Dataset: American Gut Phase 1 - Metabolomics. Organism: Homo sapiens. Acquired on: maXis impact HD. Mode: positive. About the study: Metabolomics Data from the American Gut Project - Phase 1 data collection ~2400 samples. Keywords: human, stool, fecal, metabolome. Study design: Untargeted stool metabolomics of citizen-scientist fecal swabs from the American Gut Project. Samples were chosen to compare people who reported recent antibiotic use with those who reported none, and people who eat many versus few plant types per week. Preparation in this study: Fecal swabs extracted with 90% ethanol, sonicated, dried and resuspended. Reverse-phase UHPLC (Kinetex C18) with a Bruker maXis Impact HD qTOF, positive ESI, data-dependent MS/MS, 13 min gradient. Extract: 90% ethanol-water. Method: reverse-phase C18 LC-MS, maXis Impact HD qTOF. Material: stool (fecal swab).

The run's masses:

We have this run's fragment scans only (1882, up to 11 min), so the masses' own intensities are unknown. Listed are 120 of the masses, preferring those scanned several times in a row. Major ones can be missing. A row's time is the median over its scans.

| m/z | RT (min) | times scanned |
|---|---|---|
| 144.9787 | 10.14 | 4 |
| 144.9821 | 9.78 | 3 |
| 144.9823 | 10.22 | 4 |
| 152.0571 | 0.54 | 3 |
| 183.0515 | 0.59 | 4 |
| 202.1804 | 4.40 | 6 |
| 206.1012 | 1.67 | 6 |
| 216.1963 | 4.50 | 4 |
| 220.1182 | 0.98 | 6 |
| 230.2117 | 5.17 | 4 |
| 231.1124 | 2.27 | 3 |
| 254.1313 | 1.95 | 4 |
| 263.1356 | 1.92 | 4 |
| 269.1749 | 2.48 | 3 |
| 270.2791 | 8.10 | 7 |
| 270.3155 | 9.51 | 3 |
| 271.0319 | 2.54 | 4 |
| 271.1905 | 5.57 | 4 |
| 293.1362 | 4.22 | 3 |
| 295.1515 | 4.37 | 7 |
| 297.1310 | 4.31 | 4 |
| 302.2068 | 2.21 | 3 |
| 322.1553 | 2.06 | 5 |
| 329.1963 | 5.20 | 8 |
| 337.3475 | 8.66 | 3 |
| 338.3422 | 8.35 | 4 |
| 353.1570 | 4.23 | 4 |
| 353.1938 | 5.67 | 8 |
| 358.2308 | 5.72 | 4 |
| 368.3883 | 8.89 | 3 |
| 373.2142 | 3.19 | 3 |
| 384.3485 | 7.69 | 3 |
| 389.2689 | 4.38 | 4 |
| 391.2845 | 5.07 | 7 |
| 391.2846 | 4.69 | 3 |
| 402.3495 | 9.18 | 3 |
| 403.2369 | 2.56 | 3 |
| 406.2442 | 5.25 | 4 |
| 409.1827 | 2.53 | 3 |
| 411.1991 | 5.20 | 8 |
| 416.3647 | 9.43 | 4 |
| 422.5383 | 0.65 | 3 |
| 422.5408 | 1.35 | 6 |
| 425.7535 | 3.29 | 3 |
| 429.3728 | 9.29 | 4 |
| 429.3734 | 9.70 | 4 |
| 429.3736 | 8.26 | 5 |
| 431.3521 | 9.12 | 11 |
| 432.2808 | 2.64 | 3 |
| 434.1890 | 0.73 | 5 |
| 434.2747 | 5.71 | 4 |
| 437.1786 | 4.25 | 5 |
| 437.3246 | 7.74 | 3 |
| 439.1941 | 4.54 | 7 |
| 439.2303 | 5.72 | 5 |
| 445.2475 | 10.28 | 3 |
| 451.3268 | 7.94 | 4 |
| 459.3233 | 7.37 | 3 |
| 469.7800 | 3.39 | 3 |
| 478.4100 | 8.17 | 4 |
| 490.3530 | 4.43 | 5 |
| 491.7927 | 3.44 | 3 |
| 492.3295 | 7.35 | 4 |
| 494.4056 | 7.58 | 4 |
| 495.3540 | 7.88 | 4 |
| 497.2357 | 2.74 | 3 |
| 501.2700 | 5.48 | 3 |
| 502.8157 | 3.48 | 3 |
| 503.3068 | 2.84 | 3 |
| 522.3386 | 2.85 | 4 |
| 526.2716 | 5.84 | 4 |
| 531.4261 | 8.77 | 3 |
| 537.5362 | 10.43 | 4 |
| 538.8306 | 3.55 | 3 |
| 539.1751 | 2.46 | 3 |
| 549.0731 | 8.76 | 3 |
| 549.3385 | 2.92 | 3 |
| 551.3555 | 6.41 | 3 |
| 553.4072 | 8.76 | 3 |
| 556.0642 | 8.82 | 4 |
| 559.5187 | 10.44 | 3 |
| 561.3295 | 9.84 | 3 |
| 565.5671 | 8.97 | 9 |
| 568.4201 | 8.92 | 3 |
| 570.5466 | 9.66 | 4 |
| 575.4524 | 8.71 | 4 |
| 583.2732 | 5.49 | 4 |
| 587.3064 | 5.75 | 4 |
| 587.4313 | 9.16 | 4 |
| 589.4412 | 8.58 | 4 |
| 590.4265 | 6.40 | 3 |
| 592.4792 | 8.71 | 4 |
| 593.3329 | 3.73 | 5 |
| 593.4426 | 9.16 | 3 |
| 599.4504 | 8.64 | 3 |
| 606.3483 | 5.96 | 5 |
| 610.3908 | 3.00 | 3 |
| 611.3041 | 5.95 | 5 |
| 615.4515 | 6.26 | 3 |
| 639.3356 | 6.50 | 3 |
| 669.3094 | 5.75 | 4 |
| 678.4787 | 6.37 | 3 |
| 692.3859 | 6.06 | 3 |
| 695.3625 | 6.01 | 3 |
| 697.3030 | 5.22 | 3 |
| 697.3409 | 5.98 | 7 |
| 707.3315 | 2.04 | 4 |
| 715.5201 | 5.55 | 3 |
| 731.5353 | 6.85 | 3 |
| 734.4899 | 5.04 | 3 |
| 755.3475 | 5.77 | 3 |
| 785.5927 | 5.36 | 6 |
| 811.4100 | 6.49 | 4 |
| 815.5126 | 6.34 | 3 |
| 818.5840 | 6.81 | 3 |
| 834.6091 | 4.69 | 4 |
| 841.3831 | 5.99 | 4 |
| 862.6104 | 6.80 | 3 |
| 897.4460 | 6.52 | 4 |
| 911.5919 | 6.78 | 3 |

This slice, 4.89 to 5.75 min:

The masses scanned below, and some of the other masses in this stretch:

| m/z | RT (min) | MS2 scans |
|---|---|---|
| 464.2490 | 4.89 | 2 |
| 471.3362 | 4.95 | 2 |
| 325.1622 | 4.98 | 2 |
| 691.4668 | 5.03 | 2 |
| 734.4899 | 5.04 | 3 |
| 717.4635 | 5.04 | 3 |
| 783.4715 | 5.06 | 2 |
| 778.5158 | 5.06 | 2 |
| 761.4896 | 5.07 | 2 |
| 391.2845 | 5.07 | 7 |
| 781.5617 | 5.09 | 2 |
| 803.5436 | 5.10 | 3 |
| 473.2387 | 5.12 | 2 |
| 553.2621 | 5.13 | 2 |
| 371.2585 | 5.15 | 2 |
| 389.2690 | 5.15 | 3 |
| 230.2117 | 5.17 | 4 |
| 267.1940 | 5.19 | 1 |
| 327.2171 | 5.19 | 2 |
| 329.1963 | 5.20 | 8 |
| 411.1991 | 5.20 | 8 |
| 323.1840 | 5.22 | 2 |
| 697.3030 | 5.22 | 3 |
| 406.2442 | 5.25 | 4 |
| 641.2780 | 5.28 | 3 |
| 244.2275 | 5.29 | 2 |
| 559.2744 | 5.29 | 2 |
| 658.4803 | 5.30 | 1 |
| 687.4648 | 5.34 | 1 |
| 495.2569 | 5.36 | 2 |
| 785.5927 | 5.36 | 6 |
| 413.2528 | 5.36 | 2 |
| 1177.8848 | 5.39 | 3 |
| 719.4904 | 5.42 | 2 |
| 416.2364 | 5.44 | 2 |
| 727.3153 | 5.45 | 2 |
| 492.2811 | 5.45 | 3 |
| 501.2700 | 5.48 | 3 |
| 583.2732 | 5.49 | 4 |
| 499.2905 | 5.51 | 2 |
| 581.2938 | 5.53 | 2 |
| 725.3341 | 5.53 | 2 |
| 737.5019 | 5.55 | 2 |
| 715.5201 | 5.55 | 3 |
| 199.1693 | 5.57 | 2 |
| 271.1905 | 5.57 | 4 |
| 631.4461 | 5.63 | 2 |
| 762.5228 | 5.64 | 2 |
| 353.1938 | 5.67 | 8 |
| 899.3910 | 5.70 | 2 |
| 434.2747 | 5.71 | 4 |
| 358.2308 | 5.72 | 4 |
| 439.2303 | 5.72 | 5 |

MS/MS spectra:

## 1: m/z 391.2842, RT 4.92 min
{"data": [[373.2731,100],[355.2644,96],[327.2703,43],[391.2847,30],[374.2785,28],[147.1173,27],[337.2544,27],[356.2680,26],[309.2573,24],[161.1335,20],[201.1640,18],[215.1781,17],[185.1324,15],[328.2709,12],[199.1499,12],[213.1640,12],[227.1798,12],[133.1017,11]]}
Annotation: Losses from the precursor: H2O to 373.2731, 2 H2O to 355.2644. Tentatively 12-Ketolithocholic acid, CC(CCC(=O)O)C1CCC2C3CCC4CC(O)CCC4(C)C3CC(=O)C12C (C24H38O4, [M+H]+). Confidence 0.58. Likely class: Steroids and steroid derivatives.
Chance of each structure for C24H38O4 [M+H]+:
- 12-Ketolithocholic acid, CC(CCC(=O)O)C1CCC2C3CCC4CC(O)CCC4(C)C3CC(=O)C12C, p=58%
- CC(CCC(=O)O)C1CCC2C3CCC4CCCCC4(C)C3C(=O)C(O)C12C, p=7%
- 3beta-Hydroxy-11-oxo-5beta-cholan-24-oic Acid, CC(CCC(=O)O)C1CCC2C3CCC4CC(O)CCC4(C)C3C(=O)CC12C, p=4%
- 3a,7k-chenodeoxy-cholic-acid, CC(CCC(=O)O)C1CCC2C3C(=O)CC4CC(O)CCC4(C)C3CCC12C, p=4%
- 7beta-Hydroxy-12-oxo-5beta-cholan-24-oic Acid, CC(CCC(=O)O)C1CCC2C3C(O)CC4CCCCC4(C)C3CC(=O)C12C, p=4%
- not listed, p=23%

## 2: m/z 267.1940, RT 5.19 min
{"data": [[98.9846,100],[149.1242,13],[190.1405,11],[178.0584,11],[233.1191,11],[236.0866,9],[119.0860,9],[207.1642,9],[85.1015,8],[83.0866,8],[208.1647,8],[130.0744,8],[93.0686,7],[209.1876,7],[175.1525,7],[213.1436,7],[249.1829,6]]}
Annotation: By mass alone: 119.0860 C9H11+, 85.1015 C6H13+. No formula scored well. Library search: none.

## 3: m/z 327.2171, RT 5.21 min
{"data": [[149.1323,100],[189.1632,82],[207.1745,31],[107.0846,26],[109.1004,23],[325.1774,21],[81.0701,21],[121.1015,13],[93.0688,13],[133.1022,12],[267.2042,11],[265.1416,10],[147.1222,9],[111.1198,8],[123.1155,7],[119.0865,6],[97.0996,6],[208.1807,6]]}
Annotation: Ion formula probably C18H31O5+. A better scan would help confirm this. Confidence 0.82.

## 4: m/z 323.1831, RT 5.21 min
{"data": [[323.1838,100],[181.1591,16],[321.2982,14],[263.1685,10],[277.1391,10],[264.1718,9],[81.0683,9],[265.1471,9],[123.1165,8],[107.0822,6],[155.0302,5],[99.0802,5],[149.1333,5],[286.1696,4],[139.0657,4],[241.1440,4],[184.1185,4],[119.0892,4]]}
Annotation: Ion formula probably C16H28NaO5+. A better scan would help confirm this.

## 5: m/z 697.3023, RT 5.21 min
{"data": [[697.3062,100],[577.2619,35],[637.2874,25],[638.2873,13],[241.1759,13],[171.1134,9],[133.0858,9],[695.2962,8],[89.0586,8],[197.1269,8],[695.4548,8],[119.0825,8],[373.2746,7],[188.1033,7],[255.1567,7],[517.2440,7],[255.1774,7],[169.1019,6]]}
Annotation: Ion formula probably C32H50NaO15+. A better scan would help confirm this.

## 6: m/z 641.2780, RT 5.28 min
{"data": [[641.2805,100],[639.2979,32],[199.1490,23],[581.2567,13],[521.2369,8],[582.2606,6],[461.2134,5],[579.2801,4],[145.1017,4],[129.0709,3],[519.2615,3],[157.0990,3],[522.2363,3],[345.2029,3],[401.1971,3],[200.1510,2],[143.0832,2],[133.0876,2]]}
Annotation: Losses from the precursor: C2H4O2 to 581.2567, C6H12O6 to 461.2134. Ion formula probably C29H46NaO14+. A better scan would help confirm this. Confidence 0.70.

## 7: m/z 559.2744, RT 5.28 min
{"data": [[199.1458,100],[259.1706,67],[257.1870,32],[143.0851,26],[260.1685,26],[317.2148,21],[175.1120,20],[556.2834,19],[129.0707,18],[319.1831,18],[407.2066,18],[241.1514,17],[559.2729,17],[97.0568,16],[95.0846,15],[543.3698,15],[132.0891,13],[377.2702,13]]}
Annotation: No formula scored well. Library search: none.

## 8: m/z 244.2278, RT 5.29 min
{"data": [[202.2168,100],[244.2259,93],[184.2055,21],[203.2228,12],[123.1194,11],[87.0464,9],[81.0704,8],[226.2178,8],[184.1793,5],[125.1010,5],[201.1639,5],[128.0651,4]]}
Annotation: Losses from the precursor: C2H2O to 202.2168. The ion is C14H30NO2+. A better scan would help confirm this. Confidence 0.98.

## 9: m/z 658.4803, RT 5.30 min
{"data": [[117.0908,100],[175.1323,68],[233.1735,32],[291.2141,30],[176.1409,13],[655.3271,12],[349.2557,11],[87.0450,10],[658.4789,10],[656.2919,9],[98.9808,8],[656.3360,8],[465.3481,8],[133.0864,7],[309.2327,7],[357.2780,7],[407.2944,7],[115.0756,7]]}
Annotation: By mass alone: 117.0908 C6H13O2+, 115.0756 C6H11O2+. No formula scored well. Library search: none.

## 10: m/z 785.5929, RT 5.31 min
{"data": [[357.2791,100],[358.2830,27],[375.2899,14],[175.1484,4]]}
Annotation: The ion is C48H81O8+. Confidence 1.00. Likely class: Steroids and steroid derivatives.

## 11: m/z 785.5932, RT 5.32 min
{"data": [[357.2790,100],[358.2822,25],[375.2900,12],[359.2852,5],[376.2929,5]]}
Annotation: The ion is C48H81O8+. Confidence 1.00. Likely class: Steroids and steroid derivatives.

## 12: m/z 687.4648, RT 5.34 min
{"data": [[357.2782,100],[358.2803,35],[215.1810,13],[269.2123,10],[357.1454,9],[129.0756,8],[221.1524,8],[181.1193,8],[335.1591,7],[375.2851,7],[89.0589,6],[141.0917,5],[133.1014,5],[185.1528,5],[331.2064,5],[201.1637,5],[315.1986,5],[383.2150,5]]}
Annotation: By mass alone: 141.0917 C8H13O2+. No formula scored well. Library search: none.

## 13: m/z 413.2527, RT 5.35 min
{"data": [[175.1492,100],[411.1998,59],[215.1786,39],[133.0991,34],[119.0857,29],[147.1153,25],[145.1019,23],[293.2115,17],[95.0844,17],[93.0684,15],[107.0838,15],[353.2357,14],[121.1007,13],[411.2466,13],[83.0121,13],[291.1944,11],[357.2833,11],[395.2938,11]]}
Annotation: The ion is C22H37O7+. A better scan would help confirm this.

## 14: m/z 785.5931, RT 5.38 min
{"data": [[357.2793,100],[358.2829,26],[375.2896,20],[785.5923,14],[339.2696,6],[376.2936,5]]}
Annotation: The ion is C48H81O8+. Confidence 1.00. Likely class: Steroids and steroid derivatives.

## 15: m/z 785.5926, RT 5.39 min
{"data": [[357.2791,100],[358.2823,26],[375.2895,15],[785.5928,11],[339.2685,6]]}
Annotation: The ion is C48H81O8+. Confidence 1.00. Likely class: Steroids and steroid derivatives.

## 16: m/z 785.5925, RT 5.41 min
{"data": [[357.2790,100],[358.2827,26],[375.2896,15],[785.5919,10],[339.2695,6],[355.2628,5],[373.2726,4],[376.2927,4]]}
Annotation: The ion is C48H81O8+. Confidence 1.00. Likely class: Steroids and steroid derivatives.

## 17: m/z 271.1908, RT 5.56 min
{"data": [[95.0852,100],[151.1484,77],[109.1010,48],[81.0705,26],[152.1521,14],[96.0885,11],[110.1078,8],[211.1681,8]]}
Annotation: Likely formula C15H26O4 ([M+H]+, ion C15H27O4+). Confidence 0.93.
Chance of each structure for C15H26O4 [M+H]+:
- [(Z)-2-acetyloxyundec-5-enyl] acetate, CCCCCC=CCCC(COC(C)=O)OC(C)=O, p=8%
- CC(=O)OCCC1C(C)(C)CCCC1(C)OC(C)=O, p=4%
- CCCCCC=CCC(CCOC(C)=O)OC(C)=O (in silico), p=3%
- not listed, p=85%

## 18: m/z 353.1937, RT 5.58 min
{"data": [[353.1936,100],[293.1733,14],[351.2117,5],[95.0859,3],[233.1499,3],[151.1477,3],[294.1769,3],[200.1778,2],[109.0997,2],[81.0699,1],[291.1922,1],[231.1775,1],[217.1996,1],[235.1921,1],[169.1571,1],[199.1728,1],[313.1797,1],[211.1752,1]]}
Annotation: Losses from the precursor: C2H4O2 to 293.1733. The ion is C17H30NaO6+. A better scan would help confirm this. Confidence 0.91.

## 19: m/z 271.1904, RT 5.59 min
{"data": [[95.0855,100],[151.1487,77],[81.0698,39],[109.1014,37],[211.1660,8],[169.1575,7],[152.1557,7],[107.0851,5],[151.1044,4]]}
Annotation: Likely formula C15H26O4 ([M+H]+, ion C15H27O4+). Confidence 0.93.
Chance of each structure for C15H26O4 [M+H]+:
- [(Z)-2-acetyloxyundec-5-enyl] acetate, CCCCCC=CCCC(COC(C)=O)OC(C)=O, p=8%
- CC(=O)OCCC1C(C)(C)CCCC1(C)OC(C)=O, p=4%
- CCCCCC=CCC(CCOC(C)=O)OC(C)=O (in silico), p=3%
- not listed, p=85%

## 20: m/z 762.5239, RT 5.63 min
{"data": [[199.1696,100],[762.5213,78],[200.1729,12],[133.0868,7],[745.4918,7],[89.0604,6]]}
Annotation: Likely CCCCCCCCCC(=O)OCCOCCOCCOCCOCCOCCOCCOCCOCCOCCOCCOCCOCCO (C36H72O15, [M+NH4]+). Confidence 0.73. Likely class: Fatty Acyls.
Chance of each structure for C36H72O15 [M+NH4]+:
- CCCCCCCCCC(=O)OCCOCCOCCOCCOCCOCCOCCOCCOCCOCCOCCOCCOCCO, p=73%
- not listed, p=27%

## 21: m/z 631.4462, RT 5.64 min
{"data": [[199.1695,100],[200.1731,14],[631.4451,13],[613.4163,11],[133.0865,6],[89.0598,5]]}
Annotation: By mass alone: 89.0598 C4H9O2+. No formula scored well. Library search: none.

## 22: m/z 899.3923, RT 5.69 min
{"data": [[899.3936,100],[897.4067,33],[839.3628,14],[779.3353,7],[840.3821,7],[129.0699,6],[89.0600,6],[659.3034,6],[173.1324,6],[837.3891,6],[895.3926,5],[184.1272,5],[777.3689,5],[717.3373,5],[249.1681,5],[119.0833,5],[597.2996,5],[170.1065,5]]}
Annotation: Ion formula probably C41H64NaO20+. A better scan would help confirm this.

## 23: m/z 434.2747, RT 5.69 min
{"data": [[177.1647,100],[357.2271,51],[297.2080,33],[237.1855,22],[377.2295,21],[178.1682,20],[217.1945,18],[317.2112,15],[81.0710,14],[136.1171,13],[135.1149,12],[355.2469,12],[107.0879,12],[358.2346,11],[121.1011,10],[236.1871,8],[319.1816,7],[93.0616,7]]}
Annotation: Likely formula C21H36O8 ([M+NH4]+, ion C21H40NO8+). Confidence 0.94. Likely class: Carboxylic acids and derivatives.
Chance of each structure for C21H36O8 [M+NH4]+:
- [7-acetyloxy-4,4-bis(3-acetyloxypropyl)heptyl] acetate, CC(=O)OCCCC(CCCOC(C)=O)(CCCOC(C)=O)CCCOC(C)=O, p=7%
- [(2S,3S,4R)-2,3,4-triacetyloxytridecyl] acetate, CCCCCCCCCC(OC(C)=O)C(OC(C)=O)C(COC(C)=O)OC(C)=O, p=5%
- not listed, p=88%

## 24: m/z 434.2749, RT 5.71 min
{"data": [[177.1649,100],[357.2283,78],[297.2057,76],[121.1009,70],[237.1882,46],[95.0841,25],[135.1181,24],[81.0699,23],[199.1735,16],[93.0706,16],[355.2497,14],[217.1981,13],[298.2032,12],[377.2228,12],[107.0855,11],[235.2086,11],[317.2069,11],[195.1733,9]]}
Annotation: The ion is C21H40NO8+. A better scan would help confirm this. Confidence 0.94.

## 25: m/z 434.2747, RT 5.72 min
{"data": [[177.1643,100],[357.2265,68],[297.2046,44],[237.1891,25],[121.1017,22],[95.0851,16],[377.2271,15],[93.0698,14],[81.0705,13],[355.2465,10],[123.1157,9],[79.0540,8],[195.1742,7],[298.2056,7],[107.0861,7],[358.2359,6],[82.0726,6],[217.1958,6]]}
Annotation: Likely formula C21H36O8 ([M+NH4]+, ion C21H40NO8+). Confidence 0.97. Likely class: Carboxylic acids and derivatives.
Chance of each structure for C21H36O8 [M+NH4]+:
- [7-acetyloxy-4,4-bis(3-acetyloxypropyl)heptyl] acetate, CC(=O)OCCCC(CCCOC(C)=O)(CCCOC(C)=O)CCCOC(C)=O, p=7%
- [(2S,3S,4R)-2,3,4-triacetyloxytridecyl] acetate, CCCCCCCCCC(OC(C)=O)C(OC(C)=O)C(COC(C)=O)OC(C)=O, p=5%
- not listed, p=88%

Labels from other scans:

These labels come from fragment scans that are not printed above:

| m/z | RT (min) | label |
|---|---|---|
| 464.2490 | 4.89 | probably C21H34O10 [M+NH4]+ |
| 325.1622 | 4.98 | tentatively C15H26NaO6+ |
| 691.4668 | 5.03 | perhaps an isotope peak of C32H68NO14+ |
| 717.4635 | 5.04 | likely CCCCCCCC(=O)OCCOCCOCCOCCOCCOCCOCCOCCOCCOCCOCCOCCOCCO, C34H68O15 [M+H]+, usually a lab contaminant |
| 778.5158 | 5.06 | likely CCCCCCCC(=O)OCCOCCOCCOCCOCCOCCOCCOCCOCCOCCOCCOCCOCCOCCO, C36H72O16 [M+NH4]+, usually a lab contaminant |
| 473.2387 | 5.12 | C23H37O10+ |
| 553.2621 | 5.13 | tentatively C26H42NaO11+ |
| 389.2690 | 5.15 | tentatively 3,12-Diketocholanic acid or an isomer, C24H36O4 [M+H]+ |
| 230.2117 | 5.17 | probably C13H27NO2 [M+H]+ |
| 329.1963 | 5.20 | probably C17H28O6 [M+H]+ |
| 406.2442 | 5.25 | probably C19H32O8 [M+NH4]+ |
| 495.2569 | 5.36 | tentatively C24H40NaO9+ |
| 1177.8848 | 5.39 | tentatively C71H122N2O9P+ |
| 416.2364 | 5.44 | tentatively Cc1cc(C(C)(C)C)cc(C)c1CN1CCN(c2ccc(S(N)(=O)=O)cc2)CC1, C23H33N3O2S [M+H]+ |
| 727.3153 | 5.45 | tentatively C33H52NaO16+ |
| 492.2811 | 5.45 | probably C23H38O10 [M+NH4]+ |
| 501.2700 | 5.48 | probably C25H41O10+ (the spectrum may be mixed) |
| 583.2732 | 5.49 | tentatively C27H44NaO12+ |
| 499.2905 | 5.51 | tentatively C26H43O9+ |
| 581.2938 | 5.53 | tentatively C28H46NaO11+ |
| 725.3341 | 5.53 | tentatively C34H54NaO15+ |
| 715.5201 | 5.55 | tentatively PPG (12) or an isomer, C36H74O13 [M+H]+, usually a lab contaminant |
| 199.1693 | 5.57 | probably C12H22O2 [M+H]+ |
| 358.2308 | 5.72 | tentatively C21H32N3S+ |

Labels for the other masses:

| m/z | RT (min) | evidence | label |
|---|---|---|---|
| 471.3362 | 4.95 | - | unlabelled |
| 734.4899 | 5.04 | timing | probably [M+NH4]+ of the molecule that gives 717.4635 (C34H68O15), usually a lab contaminant |
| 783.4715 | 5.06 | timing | probably [M+Na]+ of the molecule that gives 778.5158 (C36H72O16), usually a lab contaminant |
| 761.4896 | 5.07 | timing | probably [M+H]+ of the molecule that gives 778.5158 (C36H72O16), usually a lab contaminant |
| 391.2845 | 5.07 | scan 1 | tentatively 12-Ketolithocholic acid, C24H38O4 [M+H]+ |
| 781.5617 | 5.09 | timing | probably [2M+H]+ of the molecule that gives 391.2845 (tentatively 12-Ketolithocholic acid) |
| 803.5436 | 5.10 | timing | probably [2M+Na]+ of the molecule that gives 391.2845 (tentatively 12-Ketolithocholic acid) |
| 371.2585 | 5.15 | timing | probably [M+H-H2O]+ of the molecule that gives 389.2690 (tentatively 3,12-Diketocholanic acid or an isomer) |
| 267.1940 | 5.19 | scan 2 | unlabelled |
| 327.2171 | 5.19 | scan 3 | tentatively C18H31O5+ |
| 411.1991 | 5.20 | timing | probably [M+Na]+ of the molecule that gives 406.2442 (C19H32O8) |
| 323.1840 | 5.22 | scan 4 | tentatively C16H28NaO5+ |
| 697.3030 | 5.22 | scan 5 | tentatively C32H50NaO15+ |
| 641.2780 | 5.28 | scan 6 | tentatively C29H46NaO14+ |
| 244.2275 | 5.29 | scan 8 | probably C14H30NO2+ |
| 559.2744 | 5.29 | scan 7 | unlabelled |
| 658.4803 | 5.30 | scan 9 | unlabelled |
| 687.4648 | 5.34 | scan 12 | unlabelled |
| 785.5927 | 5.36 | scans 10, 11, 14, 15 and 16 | C48H81O8+ |
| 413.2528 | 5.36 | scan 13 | probably C22H37O7+ |
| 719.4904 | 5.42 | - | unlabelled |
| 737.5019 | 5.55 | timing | probably [M+Na]+ of the molecule that gives 715.5201 (tentatively PPG (12) or an isomer), usually a lab contaminant |
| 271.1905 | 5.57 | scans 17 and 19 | probably C15H26O4 [M+H]+ |
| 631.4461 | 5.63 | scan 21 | unlabelled |
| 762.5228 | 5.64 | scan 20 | likely CCCCCCCCCC(=O)OCCOCCOCCOCCOCCOCCOCCOCCOCCOCCOCCOCCOCCO, C36H72O15 [M+NH4]+, usually a lab contaminant |
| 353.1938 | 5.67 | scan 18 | probably C17H30NaO6+ |
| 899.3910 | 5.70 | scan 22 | tentatively C41H64NaO20+ |
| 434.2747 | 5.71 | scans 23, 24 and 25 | probably C21H36O8 [M+NH4]+ |
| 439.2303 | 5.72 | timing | probably [M+Na]+ of the molecule that gives 434.2747 (C21H36O8) |

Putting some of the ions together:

- At 5.04 min, 2 masses probably come from one molecule, likely CCCCCCCC(=O)OCCOCCOCCOCCOCCOCCOCCOCCOCCOCCOCCOCCOCCO (C34H68O15), usually a lab contaminant: 717.4635 [M+H]+ and 734.4899 [M+NH4]+.
- At 5.06 min, 3 masses probably come from one molecule, likely CCCCCCCC(=O)OCCOCCOCCOCCOCCOCCOCCOCCOCCOCCOCCOCCOCCOCCO (C36H72O16), usually a lab contaminant: 778.5158 [M+NH4]+, 761.4896 [M+H]+ and 783.4715 [M+Na]+.
- At 5.07 min, 3 masses probably come from one molecule, tentatively 12-Ketolithocholic acid (C24H38O4): 391.2845 [M+H]+, 781.5617 [2M+H]+ and 803.5436 [2M+Na]+.
- At 5.15 min, 2 masses probably come from one molecule, tentatively 3,12-Diketocholanic acid or an isomer (C24H36O4): 389.2690 [M+H]+ and 371.2585 [M+H-H2O]+.
- At 5.25 min, 2 masses probably come from one molecule, C19H32O8: 406.2442 [M+NH4]+ and 411.1991 [M+Na]+.
- At 5.55 min, 2 masses probably come from one molecule, tentatively PPG (12) or an isomer (C36H74O13), usually a lab contaminant: 715.5201 [M+H]+ and 737.5019 [M+Na]+.
- At 5.71 min, 2 masses probably come from one molecule, C21H36O8: 434.2747 [M+NH4]+ and 439.2303 [M+Na]+.